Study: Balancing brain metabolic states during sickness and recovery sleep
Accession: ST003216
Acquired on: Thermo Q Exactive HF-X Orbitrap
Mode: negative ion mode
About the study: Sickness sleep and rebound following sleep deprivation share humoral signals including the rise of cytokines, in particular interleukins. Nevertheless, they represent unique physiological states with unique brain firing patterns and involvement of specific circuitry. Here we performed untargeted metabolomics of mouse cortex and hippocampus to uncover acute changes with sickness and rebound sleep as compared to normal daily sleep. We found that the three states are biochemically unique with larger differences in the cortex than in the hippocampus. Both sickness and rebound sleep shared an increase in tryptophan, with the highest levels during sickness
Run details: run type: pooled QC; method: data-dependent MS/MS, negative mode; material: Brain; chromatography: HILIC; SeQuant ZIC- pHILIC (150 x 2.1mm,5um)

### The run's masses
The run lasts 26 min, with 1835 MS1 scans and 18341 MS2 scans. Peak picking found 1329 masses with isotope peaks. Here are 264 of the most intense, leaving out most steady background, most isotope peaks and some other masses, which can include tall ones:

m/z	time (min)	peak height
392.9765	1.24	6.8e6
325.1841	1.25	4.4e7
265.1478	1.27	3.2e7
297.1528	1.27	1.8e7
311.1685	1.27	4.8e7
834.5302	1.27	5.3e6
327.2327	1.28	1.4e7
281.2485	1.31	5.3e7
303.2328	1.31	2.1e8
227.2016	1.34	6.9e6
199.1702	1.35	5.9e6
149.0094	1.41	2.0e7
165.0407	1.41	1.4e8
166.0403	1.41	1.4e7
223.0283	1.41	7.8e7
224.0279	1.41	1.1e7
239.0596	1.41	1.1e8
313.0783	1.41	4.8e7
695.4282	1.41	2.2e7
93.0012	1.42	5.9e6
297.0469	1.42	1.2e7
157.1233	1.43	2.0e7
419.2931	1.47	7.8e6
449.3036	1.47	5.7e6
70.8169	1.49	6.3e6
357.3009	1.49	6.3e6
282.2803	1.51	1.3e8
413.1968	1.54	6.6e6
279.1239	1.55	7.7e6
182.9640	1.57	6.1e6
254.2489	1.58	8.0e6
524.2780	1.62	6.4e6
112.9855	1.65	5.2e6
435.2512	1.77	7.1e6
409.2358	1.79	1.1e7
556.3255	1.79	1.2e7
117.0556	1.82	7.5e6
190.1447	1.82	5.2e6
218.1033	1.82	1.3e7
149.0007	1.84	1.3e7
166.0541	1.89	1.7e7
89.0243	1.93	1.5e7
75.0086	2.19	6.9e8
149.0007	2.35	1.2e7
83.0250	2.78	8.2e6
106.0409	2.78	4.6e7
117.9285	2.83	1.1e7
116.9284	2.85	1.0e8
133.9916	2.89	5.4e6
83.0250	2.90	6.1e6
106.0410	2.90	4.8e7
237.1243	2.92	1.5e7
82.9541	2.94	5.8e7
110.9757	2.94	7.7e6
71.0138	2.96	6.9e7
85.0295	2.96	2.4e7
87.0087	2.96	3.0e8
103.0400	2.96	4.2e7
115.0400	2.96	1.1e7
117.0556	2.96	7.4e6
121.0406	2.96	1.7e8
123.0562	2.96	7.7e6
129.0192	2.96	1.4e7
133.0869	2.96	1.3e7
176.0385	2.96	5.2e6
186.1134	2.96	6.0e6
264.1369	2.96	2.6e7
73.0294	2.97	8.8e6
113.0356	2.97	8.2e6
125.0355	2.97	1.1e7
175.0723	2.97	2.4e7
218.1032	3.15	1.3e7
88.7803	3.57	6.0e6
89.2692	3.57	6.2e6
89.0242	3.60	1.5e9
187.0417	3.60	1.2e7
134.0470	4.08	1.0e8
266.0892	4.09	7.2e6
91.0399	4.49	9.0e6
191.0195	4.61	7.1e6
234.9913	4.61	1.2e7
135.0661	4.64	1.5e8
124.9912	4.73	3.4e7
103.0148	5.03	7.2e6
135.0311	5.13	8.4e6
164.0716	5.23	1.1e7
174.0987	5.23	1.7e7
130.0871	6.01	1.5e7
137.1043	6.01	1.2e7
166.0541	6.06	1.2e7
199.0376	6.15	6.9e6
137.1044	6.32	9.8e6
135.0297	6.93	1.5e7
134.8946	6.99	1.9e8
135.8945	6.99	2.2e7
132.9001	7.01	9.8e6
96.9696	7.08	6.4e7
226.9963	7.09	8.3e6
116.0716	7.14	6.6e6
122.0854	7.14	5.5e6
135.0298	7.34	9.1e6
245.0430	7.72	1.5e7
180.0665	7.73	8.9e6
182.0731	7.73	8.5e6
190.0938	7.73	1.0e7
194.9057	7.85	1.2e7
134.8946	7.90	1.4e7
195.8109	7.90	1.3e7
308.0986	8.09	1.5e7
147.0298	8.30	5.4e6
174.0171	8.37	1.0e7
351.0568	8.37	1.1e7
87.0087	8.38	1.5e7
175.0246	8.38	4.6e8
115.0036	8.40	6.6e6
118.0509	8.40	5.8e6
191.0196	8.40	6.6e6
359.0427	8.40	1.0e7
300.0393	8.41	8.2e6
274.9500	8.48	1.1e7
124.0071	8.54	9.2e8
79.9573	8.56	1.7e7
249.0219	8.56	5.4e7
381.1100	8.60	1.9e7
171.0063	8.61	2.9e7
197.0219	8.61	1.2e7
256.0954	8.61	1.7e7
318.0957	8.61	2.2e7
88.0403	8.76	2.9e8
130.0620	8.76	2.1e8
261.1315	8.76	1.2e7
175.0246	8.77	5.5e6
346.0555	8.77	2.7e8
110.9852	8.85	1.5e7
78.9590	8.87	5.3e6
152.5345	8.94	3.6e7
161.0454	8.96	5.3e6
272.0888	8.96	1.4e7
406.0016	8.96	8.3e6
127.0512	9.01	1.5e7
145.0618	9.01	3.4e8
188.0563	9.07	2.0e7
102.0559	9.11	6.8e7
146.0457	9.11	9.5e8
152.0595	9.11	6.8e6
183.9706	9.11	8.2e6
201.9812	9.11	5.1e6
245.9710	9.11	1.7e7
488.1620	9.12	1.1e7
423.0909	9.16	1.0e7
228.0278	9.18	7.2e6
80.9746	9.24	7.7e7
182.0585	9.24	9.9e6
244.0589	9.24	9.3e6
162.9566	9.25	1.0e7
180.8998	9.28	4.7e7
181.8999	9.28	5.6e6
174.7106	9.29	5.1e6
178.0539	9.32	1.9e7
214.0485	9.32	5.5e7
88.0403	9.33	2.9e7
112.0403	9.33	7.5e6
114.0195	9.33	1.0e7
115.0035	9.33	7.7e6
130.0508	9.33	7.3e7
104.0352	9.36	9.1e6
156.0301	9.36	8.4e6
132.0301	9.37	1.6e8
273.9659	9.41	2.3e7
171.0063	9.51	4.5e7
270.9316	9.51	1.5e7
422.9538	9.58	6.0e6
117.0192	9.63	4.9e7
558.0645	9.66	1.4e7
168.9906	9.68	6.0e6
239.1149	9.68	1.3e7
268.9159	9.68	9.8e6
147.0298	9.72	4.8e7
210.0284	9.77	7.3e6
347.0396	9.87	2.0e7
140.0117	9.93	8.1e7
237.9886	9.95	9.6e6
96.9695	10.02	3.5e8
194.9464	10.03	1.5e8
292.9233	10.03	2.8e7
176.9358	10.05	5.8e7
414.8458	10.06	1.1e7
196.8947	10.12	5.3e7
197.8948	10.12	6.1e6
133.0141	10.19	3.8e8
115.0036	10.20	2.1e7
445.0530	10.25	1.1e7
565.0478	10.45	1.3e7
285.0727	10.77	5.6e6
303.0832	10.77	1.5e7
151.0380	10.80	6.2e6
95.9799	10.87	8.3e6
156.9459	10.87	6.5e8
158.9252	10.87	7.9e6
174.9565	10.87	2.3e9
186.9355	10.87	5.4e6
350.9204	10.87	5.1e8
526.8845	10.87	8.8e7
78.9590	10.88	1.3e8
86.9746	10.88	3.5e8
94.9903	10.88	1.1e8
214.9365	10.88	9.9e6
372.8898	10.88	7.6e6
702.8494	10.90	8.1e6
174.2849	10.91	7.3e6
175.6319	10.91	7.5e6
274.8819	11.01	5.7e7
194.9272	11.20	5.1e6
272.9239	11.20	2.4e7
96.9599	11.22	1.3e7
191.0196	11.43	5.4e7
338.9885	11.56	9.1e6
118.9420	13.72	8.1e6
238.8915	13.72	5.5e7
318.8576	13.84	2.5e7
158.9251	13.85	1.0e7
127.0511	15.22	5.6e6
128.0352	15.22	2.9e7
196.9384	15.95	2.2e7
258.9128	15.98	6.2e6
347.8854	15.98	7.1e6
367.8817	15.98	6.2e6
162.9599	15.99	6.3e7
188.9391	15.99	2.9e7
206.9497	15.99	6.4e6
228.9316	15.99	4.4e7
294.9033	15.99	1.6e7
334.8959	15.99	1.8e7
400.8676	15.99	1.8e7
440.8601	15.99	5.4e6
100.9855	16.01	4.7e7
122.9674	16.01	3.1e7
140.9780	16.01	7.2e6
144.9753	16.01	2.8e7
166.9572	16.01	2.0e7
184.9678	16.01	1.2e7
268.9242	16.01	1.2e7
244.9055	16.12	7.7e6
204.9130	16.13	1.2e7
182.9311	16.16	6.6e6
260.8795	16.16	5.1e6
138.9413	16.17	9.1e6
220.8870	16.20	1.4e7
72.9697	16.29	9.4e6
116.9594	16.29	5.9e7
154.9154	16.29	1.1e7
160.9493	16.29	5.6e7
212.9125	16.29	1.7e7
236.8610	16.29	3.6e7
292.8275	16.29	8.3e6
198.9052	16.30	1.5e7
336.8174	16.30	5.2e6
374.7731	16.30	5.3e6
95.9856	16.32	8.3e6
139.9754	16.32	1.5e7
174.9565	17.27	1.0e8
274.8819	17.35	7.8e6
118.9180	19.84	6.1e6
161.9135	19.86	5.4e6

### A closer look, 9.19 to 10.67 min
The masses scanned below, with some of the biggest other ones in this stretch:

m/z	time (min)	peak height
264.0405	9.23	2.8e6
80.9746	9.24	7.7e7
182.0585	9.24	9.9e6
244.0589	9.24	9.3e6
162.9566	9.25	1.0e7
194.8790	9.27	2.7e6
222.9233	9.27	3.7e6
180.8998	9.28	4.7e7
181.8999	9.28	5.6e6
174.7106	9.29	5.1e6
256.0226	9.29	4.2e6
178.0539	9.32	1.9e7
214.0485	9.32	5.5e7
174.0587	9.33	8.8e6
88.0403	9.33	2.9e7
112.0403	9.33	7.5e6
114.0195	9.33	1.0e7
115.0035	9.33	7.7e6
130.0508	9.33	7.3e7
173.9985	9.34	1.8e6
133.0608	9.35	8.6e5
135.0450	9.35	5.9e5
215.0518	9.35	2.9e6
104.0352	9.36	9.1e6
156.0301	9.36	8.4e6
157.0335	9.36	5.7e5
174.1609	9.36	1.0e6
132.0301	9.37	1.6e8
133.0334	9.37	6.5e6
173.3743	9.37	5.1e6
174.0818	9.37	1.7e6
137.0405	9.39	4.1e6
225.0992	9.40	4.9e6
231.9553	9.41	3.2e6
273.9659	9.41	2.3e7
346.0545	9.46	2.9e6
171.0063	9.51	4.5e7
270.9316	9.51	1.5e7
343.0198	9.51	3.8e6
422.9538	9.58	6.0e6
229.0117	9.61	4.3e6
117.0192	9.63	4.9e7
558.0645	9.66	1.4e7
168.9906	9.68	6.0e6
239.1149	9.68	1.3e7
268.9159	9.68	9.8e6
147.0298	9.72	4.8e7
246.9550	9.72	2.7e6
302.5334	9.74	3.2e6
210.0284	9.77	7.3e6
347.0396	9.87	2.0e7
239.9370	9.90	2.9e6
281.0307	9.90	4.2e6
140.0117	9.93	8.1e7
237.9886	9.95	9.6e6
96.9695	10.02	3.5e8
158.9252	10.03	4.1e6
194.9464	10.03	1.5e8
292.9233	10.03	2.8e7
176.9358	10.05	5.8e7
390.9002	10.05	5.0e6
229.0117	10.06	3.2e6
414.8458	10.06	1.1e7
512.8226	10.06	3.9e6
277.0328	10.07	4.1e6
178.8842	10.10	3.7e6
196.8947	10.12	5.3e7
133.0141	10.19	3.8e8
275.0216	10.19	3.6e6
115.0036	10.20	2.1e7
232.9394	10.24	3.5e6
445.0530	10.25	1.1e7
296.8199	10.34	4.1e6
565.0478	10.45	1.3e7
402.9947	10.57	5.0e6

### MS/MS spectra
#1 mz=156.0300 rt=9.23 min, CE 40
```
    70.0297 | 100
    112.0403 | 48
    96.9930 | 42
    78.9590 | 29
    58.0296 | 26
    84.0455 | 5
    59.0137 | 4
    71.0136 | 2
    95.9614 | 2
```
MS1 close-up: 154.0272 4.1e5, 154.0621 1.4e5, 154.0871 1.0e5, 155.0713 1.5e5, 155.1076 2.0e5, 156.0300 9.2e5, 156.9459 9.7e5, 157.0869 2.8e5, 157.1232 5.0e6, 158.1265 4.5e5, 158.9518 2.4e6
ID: C6H6NO4-; most likely C6H7NO4 as [M-H]-. No structure assigned.
Annotated peaks:
  112.0403 C5H6NO2- (loss of CO2)
  96.9930 C4HO3- (loss of C2H5NO)
  84.0455 C4H6NO- (loss of C2O3)
  70.0297 C3H4NO- (loss of C3H2O3)
  59.0137 C2H3O2- (loss of C4H3NO2)
  58.0296 C2H4NO- (loss of C4H2O3)
Structure candidates for C6H7NO4 [M-H]-, most likely first:
  N-(2,5-dioxooxolan-3-yl)acetamide, CC(=O)NC1CC(=O)OC1=O (0.18)
  CC(=O)NC(=O)C=CC(=O)O (in silico) (0.04)
  CC(=O)N1C(=O)CC1C(=O)O (in silico) (0.03)
  something else (0.75)

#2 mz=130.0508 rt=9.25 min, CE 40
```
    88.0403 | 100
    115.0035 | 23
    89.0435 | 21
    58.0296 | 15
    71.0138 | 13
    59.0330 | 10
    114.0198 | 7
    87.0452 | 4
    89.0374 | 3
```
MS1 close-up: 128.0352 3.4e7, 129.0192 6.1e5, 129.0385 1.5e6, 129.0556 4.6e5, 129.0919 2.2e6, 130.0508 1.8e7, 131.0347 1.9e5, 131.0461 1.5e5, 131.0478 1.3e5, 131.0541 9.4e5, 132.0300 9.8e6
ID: Composition C5H8NO3-; not identified further. Likely class: Carboxylic acids and derivatives. A better scan would help confirm this.
Annotated peaks:
  114.0198 C4H4NO3- (loss of CH4)
  88.0403 C3H6NO2- (loss of C2H2O)
  71.0138 C3H3O2- (loss of C2H5NO)
  58.0296 C2H4NO- (loss of C3H4O2)

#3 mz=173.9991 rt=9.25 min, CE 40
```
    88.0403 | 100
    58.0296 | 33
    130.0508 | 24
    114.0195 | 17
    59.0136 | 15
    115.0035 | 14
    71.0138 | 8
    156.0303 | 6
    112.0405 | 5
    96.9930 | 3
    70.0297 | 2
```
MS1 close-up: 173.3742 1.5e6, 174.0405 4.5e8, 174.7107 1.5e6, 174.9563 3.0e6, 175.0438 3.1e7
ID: Small ions: 115.0035 C4H3O4-, 114.0195 C4H4NO3-, 71.0138 C3H3O2-, 59.0136 C2H3O2-, 58.0296 C2H4NO-. Formula: undetermined. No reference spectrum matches. The spectrum may be mixed.

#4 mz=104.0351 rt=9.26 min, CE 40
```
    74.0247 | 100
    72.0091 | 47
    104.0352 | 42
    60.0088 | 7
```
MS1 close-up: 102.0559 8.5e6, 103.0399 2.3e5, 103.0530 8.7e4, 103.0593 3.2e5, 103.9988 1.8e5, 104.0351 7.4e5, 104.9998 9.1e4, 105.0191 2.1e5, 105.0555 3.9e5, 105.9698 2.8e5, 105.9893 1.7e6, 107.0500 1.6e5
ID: C3H6NO3-; most likely C3H7NO3 as [M-H]-. No structure assigned.
Annotated peaks:
  104.0352 precursor
  74.0247 C2H4NO2- (loss of CH2O)
  72.0091 C2H2NO2- (loss of CH4O)
  60.0088 CH2NO2- (loss of C2H4O)
Structure candidates for C3H7NO3 [M-H]-, most likely first:
  SERINE, NC(CO)C(=O)O (0.22)
  2,3-dihydroxypropanamide, NC(=O)C(O)CO (0.04)
  something else (0.74)

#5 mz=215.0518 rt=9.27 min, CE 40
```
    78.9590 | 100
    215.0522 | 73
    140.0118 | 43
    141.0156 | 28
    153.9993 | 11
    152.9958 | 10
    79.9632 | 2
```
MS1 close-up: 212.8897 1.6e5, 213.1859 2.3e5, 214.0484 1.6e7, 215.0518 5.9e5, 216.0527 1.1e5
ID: Composition C5H13NO6P-; not identified further. Likely class: Glycerophospholipids. The selected precursor is its M+1 isotope peak.

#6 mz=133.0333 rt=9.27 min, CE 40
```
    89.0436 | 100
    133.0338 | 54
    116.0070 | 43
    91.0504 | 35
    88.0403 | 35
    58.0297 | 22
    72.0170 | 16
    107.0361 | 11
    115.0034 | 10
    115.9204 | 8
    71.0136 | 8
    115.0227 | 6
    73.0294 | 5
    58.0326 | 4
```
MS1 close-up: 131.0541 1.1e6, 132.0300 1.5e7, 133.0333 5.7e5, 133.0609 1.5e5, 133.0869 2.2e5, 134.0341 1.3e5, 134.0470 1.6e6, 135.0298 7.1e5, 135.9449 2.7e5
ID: Composition C4H6NO4-; not identified further. The selected precursor is its M+1 isotope peak.

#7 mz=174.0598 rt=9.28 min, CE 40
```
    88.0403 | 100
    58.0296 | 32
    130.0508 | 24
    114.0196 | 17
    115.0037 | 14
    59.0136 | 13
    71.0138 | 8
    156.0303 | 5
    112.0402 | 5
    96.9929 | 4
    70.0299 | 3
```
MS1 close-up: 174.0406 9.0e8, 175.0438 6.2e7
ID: Small ions: 112.0402 C5H6NO2-, 88.0403 C3H6NO2-, 71.0138 C3H3O2-, 59.0136 C2H3O2-, 58.0296 C2H4NO-. Formula candidates: C7H12NO2S-, score 0.34. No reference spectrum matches. The spectrum may be mixed.

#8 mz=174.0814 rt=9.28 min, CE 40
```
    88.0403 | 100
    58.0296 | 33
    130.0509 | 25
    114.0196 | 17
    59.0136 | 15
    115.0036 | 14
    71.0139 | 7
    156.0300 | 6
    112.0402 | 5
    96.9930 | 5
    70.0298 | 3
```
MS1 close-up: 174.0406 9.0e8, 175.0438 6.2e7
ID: Formula: undetermined. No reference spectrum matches. The spectrum may be mixed.

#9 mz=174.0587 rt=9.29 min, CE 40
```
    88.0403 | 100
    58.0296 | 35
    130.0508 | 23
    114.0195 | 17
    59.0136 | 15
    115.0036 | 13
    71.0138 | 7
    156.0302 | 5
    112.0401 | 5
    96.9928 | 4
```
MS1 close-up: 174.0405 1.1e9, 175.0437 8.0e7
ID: Small ions: 112.0401 C5H6NO2-, 88.0403 C3H6NO2-, 71.0138 C3H3O2-, 59.0136 C2H3O2-, 58.0296 C2H4NO-. Formula: undetermined. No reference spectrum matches. The spectrum may be mixed.

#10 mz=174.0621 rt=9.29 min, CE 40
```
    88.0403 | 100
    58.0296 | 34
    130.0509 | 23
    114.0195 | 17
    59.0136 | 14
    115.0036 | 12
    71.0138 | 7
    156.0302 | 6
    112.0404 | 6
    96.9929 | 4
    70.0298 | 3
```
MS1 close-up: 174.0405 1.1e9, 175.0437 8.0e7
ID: Formula: undetermined. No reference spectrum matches. The spectrum may be mixed.

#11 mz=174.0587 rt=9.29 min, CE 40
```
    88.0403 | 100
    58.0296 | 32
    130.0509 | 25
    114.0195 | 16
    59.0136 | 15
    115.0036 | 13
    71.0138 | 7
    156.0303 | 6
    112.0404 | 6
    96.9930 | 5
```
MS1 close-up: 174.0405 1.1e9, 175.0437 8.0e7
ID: Small ions: 112.0404 C5H6NO2-, 88.0403 C3H6NO2-, 71.0138 C3H3O2-, 59.0136 C2H3O2-, 58.0296 C2H4NO-. Formula: undetermined. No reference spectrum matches. The spectrum may be mixed.

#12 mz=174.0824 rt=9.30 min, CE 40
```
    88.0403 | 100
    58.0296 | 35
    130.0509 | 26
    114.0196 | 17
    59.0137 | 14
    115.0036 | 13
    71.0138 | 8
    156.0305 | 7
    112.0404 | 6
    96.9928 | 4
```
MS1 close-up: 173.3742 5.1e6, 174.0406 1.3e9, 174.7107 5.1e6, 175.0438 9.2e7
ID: Formula: undetermined. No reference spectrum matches. The spectrum may be mixed.

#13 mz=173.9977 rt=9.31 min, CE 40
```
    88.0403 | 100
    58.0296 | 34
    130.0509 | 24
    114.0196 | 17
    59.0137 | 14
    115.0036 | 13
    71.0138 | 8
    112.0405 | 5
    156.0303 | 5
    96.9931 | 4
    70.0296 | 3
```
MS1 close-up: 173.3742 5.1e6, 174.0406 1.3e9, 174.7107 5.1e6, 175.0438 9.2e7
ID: Small ions: 115.0036 C4H3O4-, 114.0196 C4H4NO3-, 71.0138 C3H3O2-, 59.0137 C2H3O2-, 58.0296 C2H4NO-. Formula: undetermined. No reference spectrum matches. The spectrum may be mixed.

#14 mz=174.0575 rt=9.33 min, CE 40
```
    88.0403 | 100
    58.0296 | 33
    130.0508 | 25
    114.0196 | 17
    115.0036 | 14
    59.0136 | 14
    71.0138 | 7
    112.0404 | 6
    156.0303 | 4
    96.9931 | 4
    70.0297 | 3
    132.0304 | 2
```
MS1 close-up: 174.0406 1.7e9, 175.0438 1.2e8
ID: Small ions: 112.0404 C5H6NO2-, 88.0403 C3H6NO2-, 71.0138 C3H3O2-, 59.0136 C2H3O2-, 58.0296 C2H4NO-. Formula: undetermined. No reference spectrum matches. The spectrum may be mixed.

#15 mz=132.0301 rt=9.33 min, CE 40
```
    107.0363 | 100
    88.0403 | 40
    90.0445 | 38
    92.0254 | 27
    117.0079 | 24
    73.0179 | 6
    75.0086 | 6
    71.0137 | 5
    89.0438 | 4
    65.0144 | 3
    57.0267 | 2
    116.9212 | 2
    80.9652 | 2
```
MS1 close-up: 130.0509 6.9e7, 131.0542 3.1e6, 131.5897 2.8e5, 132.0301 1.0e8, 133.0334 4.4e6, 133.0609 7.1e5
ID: C4H6NO4-; most likely C4H7NO4 as [M-H]-. No structure assigned. Some main peaks are unassigned, so the spectrum may be mixed.

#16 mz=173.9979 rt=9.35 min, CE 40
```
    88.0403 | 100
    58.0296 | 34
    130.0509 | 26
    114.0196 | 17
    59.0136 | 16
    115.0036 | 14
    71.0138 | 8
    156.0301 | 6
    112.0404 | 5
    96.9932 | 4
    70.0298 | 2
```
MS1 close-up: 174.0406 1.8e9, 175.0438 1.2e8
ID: Small ions: 115.0036 C4H3O4-, 114.0196 C4H4NO3-, 71.0138 C3H3O2-, 59.0136 C2H3O2-, 58.0296 C2H4NO-. Formula: undetermined. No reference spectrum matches. The spectrum may be mixed.

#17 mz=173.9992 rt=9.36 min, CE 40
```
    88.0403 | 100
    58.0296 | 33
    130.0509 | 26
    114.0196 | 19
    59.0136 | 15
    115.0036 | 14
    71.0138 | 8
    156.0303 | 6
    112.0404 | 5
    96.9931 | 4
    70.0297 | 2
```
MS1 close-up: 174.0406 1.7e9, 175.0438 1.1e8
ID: Small ions: 115.0036 C4H3O4-, 114.0196 C4H4NO3-, 71.0138 C3H3O2-, 59.0136 C2H3O2-, 58.0296 C2H4NO-. Formula: undetermined. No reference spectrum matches. The spectrum may be mixed.

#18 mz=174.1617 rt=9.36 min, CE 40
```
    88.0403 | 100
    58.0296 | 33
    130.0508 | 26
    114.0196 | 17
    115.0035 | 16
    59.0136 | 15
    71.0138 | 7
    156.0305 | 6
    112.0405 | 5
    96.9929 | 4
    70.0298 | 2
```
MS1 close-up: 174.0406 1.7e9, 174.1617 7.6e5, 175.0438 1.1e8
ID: Small ions: 58.0296 C2H4NO-. Formula: undetermined. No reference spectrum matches. The spectrum may be mixed.

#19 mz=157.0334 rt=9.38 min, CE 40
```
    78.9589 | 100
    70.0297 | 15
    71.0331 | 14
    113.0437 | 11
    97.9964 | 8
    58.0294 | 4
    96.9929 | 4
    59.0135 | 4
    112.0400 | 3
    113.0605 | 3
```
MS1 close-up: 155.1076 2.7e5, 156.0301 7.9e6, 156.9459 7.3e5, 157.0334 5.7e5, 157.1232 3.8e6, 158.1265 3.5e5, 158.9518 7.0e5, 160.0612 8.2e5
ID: Composition C6H6NO4-; not identified further. The selected precursor is its M+1 isotope peak. The spectrum may be mixed.

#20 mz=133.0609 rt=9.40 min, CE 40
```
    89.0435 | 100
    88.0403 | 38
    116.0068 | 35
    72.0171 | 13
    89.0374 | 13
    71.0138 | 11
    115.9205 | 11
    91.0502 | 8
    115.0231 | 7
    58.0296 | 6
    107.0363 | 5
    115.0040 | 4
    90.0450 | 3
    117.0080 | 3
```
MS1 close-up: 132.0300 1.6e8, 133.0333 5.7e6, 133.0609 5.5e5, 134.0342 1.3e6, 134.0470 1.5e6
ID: Neutral losses: CH3NO to 88.0403. Small ions: 88.0403 C3H6NO2-, 71.0138 C3H3O2-, 58.0296 C2H4NO-. Formula: undetermined. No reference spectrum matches. The spectrum may be mixed.

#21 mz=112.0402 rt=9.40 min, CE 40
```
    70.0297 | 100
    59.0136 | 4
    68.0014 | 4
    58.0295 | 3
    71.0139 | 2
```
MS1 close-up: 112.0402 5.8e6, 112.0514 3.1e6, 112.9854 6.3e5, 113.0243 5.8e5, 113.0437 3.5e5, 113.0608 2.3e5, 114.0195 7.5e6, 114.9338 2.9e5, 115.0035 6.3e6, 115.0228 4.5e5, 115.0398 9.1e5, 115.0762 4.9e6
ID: Appears at about the same time as scan 1, whose fragments include this mass, so it may be a piece broken off in the ion source. From this scan alone: Composition C5H6NO2-; not identified further.
Annotated peaks:
  70.0297 C3H4NO- (loss of C2H2O)
  59.0136 C2H3O2- (loss of C3H3N)

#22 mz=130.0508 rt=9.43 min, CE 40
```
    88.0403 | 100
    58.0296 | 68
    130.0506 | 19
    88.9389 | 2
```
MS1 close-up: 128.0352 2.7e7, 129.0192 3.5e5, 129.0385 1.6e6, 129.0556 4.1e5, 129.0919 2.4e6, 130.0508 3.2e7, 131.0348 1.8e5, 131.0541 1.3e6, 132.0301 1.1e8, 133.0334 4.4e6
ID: Composition C5H8NO3-; not identified further. Likely class: Carboxylic acids and derivatives.
Annotated peaks:
  130.0506 precursor
  88.0403 C3H6NO2- (loss of C2H2O)
  58.0296 C2H4NO- (loss of C3H4O2)

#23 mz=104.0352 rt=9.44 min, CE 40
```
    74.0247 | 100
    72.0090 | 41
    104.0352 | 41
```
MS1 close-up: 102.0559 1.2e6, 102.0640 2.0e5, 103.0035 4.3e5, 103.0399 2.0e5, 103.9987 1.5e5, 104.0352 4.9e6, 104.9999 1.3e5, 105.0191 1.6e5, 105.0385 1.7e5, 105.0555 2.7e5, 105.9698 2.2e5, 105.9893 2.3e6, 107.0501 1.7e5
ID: C3H6NO3-; most likely C3H7NO3 as [M-H]-. No structure assigned.
Annotated peaks:
  104.0352 precursor
  74.0247 C2H4NO2- (loss of CH2O)
  72.0090 C2H2NO2- (loss of CH4O)
Structure candidates for C3H7NO3 [M-H]-, most likely first:
  SERINE, NC(CO)C(=O)O (0.22)
  2,3-dihydroxypropanamide, NC(=O)C(O)CO (0.04)
  something else (0.74)

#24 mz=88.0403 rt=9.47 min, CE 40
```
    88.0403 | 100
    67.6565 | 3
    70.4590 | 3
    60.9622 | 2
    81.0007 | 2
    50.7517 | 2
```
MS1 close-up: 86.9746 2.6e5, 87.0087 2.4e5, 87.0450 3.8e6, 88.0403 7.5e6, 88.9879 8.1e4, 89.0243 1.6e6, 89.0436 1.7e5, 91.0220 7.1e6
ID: Elutes with scan 15, which has this ion among its fragments, so it may be a piece formed before the scan. From this scan alone: Composition C3H6NO2-; not identified further. Possibly formed in the source.

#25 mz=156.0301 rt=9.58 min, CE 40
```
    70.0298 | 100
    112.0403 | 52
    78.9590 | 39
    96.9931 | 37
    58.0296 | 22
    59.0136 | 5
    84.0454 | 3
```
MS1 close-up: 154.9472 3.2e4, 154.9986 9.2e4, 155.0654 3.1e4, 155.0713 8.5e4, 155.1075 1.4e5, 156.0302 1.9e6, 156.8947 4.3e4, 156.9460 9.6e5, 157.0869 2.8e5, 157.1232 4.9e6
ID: C6H6NO4-; most likely C6H7NO4 as [M-H]-. No structure assigned.
Annotated peaks:
  112.0403 C5H6NO2- (loss of CO2)
  96.9931 C4HO3- (loss of C2H5NO)
  70.0298 C3H4NO- (loss of C3H2O3)
  59.0136 C2H3O2- (loss of C4H3NO2)
  58.0296 C2H4NO- (loss of C4H2O3)
Structure candidates for C6H7NO4 [M-H]-, most likely first:
  N-(2,5-dioxooxolan-3-yl)acetamide, CC(=O)NC1CC(=O)OC1=O (0.18)
  CC(=O)NC(=O)C=CC(=O)O (in silico) (0.04)
  CC(=O)N1C(=O)CC1C(=O)O (in silico) (0.03)
  something else (0.75)

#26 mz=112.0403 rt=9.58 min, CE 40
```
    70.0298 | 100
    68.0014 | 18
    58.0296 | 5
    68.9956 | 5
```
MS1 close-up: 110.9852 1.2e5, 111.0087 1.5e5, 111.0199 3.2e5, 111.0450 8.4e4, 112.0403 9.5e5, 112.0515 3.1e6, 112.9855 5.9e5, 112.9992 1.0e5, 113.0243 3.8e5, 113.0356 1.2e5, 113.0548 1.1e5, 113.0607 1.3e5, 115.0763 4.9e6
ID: This mass peaks at the same time as that of scan 1, which has this ion among its fragments, so it may be a piece broken off in the ion source. Without that clue: C5H6NO2-; most likely C5H7NO2 as [M-H]-. No structure assigned.
Annotated peaks:
  70.0298 C3H4NO- (loss of C2H2O)
  58.0296 C2H4NO- (loss of C3H2O)
Structure candidates for C5H7NO2 [M-H]-, most likely first:
  N-(1-hydroxyethenyl)prop-2-enamide, C=CC(=O)NC(=C)O (0.27)
  Glutarimide, O=C1CCCC(=O)N1 (0.14)
  something else (0.59)

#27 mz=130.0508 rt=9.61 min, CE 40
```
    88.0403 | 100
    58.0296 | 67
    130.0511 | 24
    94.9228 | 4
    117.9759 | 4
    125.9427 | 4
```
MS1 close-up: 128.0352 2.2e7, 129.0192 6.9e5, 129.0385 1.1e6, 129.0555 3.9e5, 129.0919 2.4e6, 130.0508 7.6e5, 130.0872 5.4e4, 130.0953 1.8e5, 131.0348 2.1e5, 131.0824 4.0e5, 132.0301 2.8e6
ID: Composition C5H8NO3-; not identified further. Likely class: Carboxylic acids and derivatives.
Annotated peaks:
  130.0511 precursor
  88.0403 C3H6NO2- (loss of C2H2O)
  58.0296 C2H4NO- (loss of C3H4O2)

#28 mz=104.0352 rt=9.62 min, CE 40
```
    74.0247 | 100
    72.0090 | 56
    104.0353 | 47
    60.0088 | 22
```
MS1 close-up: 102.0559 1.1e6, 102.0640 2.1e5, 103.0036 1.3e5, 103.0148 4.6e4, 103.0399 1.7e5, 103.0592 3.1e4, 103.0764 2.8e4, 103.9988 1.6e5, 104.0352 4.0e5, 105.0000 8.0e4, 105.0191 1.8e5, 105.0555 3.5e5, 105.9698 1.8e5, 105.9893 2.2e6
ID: C3H6NO3-; most likely C3H7NO3 as [M-H]-. No structure assigned.
Annotated peaks:
  104.0353 precursor
  74.0247 C2H4NO2- (loss of CH2O)
  72.0090 C2H2NO2- (loss of CH4O)
  60.0088 CH2NO2- (loss of C2H4O)
Structure candidates for C3H7NO3 [M-H]-, most likely first:
  SERINE, NC(CO)C(=O)O (0.22)
  2,3-dihydroxypropanamide, NC(=O)C(O)CO (0.04)
  something else (0.74)

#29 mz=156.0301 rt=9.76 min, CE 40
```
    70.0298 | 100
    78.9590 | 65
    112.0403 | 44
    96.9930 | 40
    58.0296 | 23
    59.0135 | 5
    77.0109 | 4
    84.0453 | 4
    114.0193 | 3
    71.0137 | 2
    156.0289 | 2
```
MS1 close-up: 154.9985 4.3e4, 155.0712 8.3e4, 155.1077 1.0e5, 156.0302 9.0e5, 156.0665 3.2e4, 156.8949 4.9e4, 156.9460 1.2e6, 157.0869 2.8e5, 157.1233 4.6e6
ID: Composition C6H6NO4-; not identified further.
Annotated peaks:
  156.0289 precursor
  112.0403 C5H6NO2- (loss of CO2)
  96.9930 C4HO3- (loss of C2H5NO)
  70.0298 C3H4NO- (loss of C3H2O3)
  59.0135 C2H3O2- (loss of C4H3NO2)
  58.0296 C2H4NO- (loss of C4H2O3)

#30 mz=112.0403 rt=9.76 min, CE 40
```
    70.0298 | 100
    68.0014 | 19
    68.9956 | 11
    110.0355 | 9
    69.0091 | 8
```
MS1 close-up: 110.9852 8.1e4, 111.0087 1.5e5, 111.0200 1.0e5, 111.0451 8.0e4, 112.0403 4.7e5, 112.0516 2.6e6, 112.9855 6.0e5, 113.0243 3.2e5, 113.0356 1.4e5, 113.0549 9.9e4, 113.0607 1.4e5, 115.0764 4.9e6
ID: This mass peaks at the same time as that of scan 1, whose fragments include this mass, so it may be a piece formed before the scan. Going by this scan only: C5H6NO2-; most likely C5H7NO2 as [M-H]-. No structure assigned.
Annotated peaks:
  70.0298 C3H4NO- (loss of C2H2O)
Structure candidates for C5H7NO2 [M-H]-, most likely first:
  Glutarimide, O=C1CCCC(=O)N1 (0.13)
  N-(1-hydroxyethenyl)prop-2-enamide, C=CC(=O)NC(=C)O (0.13)
  something else (0.74)

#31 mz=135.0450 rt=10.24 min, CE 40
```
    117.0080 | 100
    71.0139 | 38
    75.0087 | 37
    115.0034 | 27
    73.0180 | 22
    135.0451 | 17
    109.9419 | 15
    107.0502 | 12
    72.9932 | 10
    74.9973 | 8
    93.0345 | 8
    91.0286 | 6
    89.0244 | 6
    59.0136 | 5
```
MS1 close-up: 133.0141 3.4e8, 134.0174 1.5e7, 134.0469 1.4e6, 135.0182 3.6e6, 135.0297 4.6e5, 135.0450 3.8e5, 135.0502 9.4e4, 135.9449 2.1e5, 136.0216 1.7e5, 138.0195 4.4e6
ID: C8H7O2-; most likely C8H8O2 as [M-H]-. No structure assigned. Some main peaks are unassigned, so the spectrum may be mixed. The spectrum may be mixed.

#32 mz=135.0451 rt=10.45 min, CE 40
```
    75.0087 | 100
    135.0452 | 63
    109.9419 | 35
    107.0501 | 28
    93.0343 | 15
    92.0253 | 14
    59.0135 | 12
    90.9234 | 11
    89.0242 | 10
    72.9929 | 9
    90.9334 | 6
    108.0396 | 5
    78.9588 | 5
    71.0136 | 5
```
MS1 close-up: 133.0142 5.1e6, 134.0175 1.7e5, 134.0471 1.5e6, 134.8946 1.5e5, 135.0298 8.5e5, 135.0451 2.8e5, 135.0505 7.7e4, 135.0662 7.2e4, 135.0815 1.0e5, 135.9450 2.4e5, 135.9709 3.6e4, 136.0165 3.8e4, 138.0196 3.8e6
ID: C8H7O2-; most likely C8H8O2 as [M-H]-. No structure assigned. The spectrum may be mixed.

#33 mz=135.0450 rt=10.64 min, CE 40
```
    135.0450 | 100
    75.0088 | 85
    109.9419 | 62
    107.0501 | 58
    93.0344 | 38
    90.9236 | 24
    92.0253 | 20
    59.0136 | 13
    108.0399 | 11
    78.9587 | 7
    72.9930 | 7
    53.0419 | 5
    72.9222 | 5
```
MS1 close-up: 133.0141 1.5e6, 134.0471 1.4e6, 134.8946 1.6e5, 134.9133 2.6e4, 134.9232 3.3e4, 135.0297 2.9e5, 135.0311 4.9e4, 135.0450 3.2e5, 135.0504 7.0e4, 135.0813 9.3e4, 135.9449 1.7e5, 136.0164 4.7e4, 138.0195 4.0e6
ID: C8H7O2-; most likely C8H8O2 as [M-H]-. No structure assigned. The spectrum may be mixed.

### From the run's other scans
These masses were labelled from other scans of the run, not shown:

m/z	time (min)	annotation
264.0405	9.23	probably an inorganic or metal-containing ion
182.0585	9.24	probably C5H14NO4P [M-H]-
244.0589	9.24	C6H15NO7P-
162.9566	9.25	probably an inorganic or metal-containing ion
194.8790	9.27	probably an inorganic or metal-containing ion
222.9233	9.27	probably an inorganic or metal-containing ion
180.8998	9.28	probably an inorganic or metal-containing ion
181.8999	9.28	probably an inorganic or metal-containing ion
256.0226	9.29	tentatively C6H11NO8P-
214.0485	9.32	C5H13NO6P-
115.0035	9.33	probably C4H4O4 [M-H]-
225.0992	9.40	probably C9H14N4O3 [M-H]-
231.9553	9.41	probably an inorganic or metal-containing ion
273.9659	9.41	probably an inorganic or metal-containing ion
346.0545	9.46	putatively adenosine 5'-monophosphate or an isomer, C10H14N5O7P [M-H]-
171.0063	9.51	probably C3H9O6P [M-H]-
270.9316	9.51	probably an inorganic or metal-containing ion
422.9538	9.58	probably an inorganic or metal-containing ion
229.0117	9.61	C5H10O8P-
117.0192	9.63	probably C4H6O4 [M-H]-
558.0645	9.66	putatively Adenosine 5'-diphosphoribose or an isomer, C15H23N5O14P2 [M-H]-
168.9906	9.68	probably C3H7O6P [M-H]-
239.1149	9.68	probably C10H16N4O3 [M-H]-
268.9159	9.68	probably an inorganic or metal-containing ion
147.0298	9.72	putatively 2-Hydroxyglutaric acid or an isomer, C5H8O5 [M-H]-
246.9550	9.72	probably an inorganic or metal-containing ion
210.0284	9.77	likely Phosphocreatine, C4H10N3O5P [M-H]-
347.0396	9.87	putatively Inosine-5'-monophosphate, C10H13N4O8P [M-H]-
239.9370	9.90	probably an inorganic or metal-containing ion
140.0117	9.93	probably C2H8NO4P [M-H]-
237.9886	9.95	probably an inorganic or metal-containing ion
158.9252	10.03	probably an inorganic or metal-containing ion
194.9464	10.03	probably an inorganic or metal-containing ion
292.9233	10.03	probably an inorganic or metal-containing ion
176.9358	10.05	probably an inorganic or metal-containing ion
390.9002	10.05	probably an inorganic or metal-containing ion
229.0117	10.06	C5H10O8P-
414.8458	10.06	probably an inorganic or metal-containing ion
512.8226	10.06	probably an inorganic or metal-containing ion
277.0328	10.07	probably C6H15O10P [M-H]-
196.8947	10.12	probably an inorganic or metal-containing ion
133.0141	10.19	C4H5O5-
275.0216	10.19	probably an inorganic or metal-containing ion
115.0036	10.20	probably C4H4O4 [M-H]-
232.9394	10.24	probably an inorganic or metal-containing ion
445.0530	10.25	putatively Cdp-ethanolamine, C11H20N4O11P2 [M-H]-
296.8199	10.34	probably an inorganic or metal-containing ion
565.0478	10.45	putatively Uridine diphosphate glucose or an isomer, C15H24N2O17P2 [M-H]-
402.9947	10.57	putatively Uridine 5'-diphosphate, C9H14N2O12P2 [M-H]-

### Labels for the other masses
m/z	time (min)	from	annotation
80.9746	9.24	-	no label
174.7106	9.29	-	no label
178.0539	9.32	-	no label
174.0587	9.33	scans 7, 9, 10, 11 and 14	no label
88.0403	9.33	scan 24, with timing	C3H6NO2-, probably an in-source fragment of the molecule that gives 132.0301 (C4H7NO4)
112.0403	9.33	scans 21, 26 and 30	probably C5H7NO2 [M-H]-
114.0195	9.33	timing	probably [M-H-H2O]- of the molecule that gives 132.0301 (C4H7NO4)
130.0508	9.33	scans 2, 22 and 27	probably C5H8NO3-
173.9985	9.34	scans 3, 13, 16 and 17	no label
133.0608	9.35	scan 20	no label
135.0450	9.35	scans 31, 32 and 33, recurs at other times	probably C8H8O2 [M-H]- (the spectrum may be mixed) (perhaps background, or a peak's tail)
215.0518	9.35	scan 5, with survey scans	probably an isotope peak of 214.0485
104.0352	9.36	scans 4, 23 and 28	probably C3H7NO3 [M-H]-
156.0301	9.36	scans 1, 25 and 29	probably C6H7NO4 [M-H]-
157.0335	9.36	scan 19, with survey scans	probably an isotope peak of 156.0301
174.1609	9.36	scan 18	no label
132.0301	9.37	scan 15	probably C4H7NO4 [M-H]- (the spectrum may be mixed)
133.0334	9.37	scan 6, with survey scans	probably an isotope peak of 132.0301
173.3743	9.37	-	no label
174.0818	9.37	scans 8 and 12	no label
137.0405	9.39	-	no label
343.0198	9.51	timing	probably [2M-H]- of the molecule that gives 171.0063 (C3H9O6P)
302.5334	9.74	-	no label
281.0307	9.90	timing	probably [2M-H]- of the molecule that gives 140.0117 (C2H8NO4P)
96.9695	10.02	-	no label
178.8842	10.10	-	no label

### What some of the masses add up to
- At 9.37 min, 3 masses probably come from one molecule, C4H7NO4: 132.0301 [M-H]-, 114.0195 [M-H-H2O]- and 88.0403 fragment.
- At 9.51 min, 2 masses probably come from one molecule, C3H9O6P: 171.0063 [M-H]- and 343.0198 [2M-H]-.
- At 9.93 min, 2 masses probably come from one molecule, C2H8NO4P: 140.0117 [M-H]- and 281.0307 [2M-H]-.